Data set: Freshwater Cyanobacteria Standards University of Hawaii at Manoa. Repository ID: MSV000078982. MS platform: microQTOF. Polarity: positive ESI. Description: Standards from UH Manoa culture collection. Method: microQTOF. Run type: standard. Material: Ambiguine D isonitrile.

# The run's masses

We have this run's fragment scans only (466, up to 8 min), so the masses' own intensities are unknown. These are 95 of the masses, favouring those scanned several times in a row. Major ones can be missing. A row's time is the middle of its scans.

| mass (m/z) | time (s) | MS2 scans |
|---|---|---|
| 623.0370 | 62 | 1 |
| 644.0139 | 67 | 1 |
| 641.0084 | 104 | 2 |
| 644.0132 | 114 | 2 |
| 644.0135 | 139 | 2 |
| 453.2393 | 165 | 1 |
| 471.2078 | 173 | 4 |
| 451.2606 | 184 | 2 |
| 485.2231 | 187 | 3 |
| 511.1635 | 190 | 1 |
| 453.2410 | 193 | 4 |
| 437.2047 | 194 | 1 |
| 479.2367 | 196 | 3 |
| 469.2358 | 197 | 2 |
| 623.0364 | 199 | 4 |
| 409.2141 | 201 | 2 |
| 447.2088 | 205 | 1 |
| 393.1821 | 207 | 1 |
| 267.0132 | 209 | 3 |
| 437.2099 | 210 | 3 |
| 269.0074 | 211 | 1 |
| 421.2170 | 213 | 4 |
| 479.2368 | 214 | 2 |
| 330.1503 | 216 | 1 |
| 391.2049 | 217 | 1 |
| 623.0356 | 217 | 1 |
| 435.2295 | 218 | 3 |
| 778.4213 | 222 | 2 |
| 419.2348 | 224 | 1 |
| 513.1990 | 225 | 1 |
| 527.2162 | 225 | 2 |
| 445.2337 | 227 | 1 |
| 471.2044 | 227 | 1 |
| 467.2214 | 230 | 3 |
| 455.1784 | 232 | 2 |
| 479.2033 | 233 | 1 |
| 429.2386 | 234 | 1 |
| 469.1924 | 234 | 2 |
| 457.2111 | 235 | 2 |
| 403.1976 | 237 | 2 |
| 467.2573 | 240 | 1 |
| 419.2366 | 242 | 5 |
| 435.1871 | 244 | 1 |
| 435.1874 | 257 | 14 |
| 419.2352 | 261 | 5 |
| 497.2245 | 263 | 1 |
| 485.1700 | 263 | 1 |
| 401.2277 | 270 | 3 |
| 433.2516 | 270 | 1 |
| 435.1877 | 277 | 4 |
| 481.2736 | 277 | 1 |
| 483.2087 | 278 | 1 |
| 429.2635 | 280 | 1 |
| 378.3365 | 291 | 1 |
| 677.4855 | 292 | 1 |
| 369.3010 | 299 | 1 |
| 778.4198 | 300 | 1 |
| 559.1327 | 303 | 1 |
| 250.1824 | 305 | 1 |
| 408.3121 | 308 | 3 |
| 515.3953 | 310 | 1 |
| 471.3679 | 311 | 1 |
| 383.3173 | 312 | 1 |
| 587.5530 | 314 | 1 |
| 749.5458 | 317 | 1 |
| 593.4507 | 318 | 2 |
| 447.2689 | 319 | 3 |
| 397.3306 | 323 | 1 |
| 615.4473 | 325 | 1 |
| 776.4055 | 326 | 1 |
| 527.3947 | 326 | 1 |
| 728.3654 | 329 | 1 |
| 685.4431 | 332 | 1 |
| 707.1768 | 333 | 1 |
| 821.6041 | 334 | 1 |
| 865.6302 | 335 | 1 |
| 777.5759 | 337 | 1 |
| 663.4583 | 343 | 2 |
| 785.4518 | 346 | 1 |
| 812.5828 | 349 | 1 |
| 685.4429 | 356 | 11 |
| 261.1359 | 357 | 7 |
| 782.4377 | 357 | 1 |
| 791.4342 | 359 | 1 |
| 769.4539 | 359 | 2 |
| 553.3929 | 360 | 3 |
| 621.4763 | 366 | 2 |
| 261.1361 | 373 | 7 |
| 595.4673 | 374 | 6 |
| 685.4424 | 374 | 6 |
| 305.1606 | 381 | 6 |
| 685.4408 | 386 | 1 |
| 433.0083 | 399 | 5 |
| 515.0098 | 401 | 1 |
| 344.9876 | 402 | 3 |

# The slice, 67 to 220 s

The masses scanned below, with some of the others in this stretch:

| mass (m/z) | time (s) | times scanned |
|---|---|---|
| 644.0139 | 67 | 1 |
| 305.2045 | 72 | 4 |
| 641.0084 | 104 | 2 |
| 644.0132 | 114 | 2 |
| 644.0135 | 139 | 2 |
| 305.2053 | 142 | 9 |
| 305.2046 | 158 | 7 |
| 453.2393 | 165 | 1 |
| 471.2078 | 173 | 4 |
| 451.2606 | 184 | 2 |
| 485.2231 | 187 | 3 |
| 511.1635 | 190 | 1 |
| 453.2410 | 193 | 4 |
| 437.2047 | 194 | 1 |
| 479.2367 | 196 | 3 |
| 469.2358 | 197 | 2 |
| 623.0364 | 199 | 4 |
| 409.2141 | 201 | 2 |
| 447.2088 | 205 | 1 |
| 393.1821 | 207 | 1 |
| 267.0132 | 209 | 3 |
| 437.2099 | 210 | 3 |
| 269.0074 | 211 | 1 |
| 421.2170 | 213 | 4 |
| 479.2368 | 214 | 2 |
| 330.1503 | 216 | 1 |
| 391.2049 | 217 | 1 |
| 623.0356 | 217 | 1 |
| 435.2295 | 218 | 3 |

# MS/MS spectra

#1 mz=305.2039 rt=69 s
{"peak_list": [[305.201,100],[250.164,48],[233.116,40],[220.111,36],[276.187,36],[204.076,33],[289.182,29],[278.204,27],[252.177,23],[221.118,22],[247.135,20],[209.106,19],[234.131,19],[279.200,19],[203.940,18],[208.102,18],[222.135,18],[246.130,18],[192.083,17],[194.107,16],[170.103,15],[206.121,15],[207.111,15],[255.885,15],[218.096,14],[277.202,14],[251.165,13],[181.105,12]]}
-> Best ion formula, uncertain: C21H25N2+. A better scan would help confirm this.

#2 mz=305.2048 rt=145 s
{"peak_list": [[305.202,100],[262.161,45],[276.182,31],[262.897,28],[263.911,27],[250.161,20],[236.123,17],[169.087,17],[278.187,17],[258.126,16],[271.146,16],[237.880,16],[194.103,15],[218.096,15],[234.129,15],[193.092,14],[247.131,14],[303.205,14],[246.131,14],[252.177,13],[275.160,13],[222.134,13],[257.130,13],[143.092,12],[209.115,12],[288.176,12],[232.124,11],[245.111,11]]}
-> Losses from the precursor: NH3 to 288.176, C3H9N to 246.131.

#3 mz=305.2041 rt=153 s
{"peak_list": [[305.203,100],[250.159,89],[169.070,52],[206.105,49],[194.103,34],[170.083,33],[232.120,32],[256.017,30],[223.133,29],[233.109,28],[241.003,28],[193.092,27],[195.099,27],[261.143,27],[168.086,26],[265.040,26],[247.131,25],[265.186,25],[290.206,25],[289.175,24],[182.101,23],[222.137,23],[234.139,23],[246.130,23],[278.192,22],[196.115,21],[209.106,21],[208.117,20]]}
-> Losses from the precursor: HCN to 278.192, C3H9N to 246.130.

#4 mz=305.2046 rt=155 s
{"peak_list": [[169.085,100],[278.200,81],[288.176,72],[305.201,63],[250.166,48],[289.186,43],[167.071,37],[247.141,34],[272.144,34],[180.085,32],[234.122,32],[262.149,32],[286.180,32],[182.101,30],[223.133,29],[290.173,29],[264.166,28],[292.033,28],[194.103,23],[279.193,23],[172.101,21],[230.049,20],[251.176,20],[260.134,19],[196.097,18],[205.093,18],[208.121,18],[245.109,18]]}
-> Losses from the precursor: NH3 to 288.176.

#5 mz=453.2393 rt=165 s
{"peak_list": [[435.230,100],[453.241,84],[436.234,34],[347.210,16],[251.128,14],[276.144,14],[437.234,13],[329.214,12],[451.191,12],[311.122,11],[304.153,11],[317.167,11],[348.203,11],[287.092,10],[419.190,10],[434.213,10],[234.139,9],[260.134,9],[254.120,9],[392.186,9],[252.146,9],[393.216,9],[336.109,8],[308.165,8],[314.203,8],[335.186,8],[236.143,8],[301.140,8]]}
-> Best ion formula, uncertain: C26H33N2O5+.
Fragment ions: m/z 453.241 C26H33N2O5+ (precursor) | m/z 435.230 C26H31N2O4+ (H2O lost) | m/z 393.216 C24H29N2O3+ (C2H4O2 lost) | m/z 392.186 C24H26NO4+ (C2H7NO lost) | m/z 347.210 C23H27N2O+ | m/z 335.186 C19H27O5+ | m/z 317.167 C21H21N2O+ | m/z 308.165 C20H22NO2+ | m/z 304.153 C17H22NO4+ | m/z 287.092 C16H15O5+ | m/z 251.128 C14H19O4+ | m/z 236.143 C17H18N+

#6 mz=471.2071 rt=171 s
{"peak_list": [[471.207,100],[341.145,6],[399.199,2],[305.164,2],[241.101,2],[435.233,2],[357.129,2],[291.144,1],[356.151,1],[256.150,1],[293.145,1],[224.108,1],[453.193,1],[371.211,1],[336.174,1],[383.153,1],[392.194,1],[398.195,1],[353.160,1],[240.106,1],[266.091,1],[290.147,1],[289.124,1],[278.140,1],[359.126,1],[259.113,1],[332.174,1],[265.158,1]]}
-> Ranked ion formulas (unconfirmed): C24H31N4O4S+ 0.21; C24H28FN4O5+ 0.19. Losses from the precursor: H2O to 453.193, C6H12O6 to 291.144.

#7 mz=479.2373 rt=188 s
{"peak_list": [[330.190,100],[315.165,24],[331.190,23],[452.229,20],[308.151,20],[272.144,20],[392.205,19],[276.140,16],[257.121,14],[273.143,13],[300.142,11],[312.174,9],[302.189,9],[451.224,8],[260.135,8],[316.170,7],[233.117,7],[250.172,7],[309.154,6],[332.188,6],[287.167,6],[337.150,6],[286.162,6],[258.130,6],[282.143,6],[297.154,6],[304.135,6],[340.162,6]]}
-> Ranked ion formulas (unconfirmed): C28H35N2O3S+ 0.17.

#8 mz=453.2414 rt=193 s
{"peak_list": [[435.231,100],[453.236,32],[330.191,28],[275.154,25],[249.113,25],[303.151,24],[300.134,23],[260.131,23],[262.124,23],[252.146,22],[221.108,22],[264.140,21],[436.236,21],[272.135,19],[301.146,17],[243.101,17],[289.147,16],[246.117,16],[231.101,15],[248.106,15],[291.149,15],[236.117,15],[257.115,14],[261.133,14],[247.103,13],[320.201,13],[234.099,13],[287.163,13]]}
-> Ranked ion formulas (unconfirmed): C26H33N2O5+ 0.48. Losses from the precursor: H2O to 435.231.

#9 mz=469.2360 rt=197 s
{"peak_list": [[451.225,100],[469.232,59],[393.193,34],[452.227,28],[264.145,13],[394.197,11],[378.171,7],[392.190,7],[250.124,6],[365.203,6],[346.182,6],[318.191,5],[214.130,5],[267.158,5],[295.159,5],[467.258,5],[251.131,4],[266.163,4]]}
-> Best ion formula, uncertain: C26H33N2O6+. A better scan would help confirm this.
Fragment ions: m/z 469.232 C26H33N2O6+ (precursor) | m/z 451.225 C26H31N2O5+ (H2O lost) | m/z 378.171 C23H24NO4+ (C3H9NO2 lost) | m/z 346.182 C23H24NO2+ | m/z 267.158 C15H23O4+ | m/z 264.145 C11H22NO6+ | m/z 250.124 C17H16NO+

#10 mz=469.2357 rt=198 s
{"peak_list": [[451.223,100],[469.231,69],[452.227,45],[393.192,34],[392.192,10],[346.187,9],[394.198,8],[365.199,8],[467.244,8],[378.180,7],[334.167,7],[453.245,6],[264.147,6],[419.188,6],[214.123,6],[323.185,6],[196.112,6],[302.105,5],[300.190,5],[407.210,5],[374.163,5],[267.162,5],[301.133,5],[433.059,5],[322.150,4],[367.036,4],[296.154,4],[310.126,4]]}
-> Best ion formula, uncertain: C26H33N2O6+.
Fragment ions: m/z 469.231 C26H33N2O6+ (precursor) | m/z 451.223 C26H31N2O5+ (H2O lost) | m/z 323.185 C18H27O5+ | m/z 310.126 C15H20NO6+ | m/z 302.105 C16H16NO5+ | m/z 214.123 C14H16NO+ | m/z 196.112 C14H14N+

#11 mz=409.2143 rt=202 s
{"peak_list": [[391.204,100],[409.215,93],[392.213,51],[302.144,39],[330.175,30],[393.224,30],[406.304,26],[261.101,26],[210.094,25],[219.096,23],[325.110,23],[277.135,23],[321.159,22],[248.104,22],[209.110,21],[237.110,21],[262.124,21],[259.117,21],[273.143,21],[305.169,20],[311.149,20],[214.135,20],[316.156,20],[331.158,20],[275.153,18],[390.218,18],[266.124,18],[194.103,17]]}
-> Ranked ion formulas (unconfirmed): C21H33N2O4S+ 0.19. Losses from the precursor: H2O to 391.204.

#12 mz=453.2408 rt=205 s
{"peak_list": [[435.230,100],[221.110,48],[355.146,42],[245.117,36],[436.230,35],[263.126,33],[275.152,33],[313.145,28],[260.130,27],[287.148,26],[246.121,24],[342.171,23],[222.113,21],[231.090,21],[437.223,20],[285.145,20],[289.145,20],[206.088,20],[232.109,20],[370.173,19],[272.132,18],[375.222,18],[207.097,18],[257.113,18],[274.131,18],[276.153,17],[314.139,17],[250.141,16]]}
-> Ranked ion formulas (unconfirmed): C23H37N2O5S+ 0.15. Losses from the precursor: H2O to 435.230.

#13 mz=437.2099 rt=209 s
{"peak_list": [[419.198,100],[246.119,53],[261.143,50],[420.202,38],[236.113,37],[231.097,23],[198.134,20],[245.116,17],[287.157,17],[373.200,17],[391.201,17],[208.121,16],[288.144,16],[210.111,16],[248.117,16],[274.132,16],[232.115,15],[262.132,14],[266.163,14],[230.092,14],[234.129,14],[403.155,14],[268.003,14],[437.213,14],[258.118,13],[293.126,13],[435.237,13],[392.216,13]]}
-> Best ion formula, uncertain: C25H29N2O5+. A better scan would help confirm this.
Fragment ions: m/z 419.198 C25H27N2O4+ (H2O lost) | m/z 391.201 C24H27N2O3+ (CH2O2 lost) | m/z 287.157 C20H19N2+ | m/z 261.143 C11H21N2O5+ | m/z 245.116 C15H17O3+ | m/z 234.129 C17H16N+ | m/z 231.097 C9H15N2O5+ | m/z 210.111 C11H16NO3+

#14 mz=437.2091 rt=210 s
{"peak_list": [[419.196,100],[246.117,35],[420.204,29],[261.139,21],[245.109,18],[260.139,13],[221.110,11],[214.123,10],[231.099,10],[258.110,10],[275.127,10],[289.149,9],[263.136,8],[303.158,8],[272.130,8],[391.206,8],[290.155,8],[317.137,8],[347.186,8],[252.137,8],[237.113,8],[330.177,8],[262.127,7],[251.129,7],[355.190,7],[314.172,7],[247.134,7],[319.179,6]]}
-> Best ion formula, uncertain: C25H29N2O5+.
Fragment ions: m/z 419.196 C25H27N2O4+ (H2O lost) | m/z 355.190 C22H27O4+ (C3H2N2O lost) | m/z 319.179 C21H23N2O+ | m/z 317.137 C18H21O5+ | m/z 303.158 C18H23O4+ | m/z 290.155 C20H20NO+ | m/z 275.127 C16H19O4+ | m/z 261.139 C18H17N2+ | m/z 252.137 C17H18NO+ | m/z 251.129 C14H19O4+ | m/z 247.134 C15H19O3+ | m/z 237.113 C13H17O4+ | m/z 231.099 C9H15N2O5+ | m/z 214.123 C14H16NO+

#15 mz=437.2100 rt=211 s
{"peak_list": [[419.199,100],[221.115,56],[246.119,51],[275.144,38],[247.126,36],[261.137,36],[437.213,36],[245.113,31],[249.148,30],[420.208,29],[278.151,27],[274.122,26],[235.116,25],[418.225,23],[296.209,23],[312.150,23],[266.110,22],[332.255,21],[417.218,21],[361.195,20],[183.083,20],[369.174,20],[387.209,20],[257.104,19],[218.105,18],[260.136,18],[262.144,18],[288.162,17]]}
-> Best ion formula, uncertain: C25H29N2O5+. A better scan would help confirm this.
Fragment ions: m/z 419.199 C25H27N2O4+ (H2O lost) | m/z 275.144 C20H19O+ | m/z 274.122 C19H16NO+ | m/z 262.144 C15H20NO3+ | m/z 261.137 C18H17N2+ | m/z 249.148 C15H21O3+ | m/z 245.113 C10H17N2O5+ | m/z 221.115 C13H17O3+

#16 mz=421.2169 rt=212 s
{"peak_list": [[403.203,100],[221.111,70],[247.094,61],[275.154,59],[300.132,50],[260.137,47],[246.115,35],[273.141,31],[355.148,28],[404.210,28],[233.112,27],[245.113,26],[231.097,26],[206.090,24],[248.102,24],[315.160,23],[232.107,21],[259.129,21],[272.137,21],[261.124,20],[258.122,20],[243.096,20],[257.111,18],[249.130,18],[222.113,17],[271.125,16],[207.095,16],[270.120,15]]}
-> Losses from the precursor: H2O to 403.203.

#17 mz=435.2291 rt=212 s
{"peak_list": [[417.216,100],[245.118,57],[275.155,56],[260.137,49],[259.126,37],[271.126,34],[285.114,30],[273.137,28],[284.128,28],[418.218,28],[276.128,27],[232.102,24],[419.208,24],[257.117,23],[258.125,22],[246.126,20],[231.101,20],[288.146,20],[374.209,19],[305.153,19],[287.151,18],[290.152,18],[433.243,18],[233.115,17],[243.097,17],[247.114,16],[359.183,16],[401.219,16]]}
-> Ranked ion formulas (unconfirmed): C18H35N4O6S+ 0.13. Losses from the precursor: H2O to 417.216.

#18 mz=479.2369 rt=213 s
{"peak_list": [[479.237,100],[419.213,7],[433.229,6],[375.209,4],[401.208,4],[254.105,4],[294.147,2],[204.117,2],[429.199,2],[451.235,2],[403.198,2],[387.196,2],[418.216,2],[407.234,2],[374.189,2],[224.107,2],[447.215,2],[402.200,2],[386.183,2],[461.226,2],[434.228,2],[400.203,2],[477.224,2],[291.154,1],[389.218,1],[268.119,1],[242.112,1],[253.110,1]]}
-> Losses from the precursor: H2O to 461.226, CH2O2 to 433.229, C2H4O2 to 419.213.

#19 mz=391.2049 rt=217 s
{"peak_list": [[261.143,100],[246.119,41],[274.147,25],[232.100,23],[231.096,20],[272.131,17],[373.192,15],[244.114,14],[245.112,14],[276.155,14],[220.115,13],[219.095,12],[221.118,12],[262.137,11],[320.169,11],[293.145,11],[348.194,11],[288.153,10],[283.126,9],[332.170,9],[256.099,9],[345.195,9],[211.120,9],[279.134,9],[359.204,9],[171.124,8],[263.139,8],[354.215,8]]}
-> Ranked ion formulas (unconfirmed): C21H31N2O3S+ 0.38. Losses from the precursor: H2O to 373.192.

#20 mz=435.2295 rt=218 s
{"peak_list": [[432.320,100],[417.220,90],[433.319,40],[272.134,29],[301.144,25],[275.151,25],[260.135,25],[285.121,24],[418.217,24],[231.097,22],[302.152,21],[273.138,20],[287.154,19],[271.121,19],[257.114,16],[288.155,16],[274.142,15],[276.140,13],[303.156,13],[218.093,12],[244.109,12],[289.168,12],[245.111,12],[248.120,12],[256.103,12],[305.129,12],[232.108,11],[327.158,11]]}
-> Losses from the precursor: H2O to 417.220, C6H10O4 to 289.168.

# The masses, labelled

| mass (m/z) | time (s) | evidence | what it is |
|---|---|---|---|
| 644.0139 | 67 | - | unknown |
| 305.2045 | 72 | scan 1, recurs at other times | tentatively C21H25N2+ (perhaps background, or a peak's tail) |
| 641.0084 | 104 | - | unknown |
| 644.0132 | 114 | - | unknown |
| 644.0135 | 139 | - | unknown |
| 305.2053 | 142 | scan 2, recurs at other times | unknown (perhaps background, or a peak's tail) |
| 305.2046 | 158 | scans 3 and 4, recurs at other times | unknown (perhaps background, or a peak's tail) |
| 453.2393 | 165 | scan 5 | tentatively C26H33N2O5+ |
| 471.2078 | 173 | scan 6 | unknown |
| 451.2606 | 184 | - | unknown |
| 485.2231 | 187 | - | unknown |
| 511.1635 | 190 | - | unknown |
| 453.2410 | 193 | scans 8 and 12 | unknown |
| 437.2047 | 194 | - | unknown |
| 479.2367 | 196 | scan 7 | unknown |
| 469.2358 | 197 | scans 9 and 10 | tentatively C26H33N2O6+ |
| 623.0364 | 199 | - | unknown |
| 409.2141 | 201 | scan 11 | unknown |
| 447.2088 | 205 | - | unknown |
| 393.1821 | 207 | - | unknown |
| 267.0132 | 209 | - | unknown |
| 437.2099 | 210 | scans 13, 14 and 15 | tentatively C25H29N2O5+ |
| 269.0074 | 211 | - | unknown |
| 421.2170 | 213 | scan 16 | unknown |
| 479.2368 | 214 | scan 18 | unknown |
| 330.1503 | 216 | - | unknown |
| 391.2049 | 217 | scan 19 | unknown |
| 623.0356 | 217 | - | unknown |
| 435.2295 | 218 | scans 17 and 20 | unknown |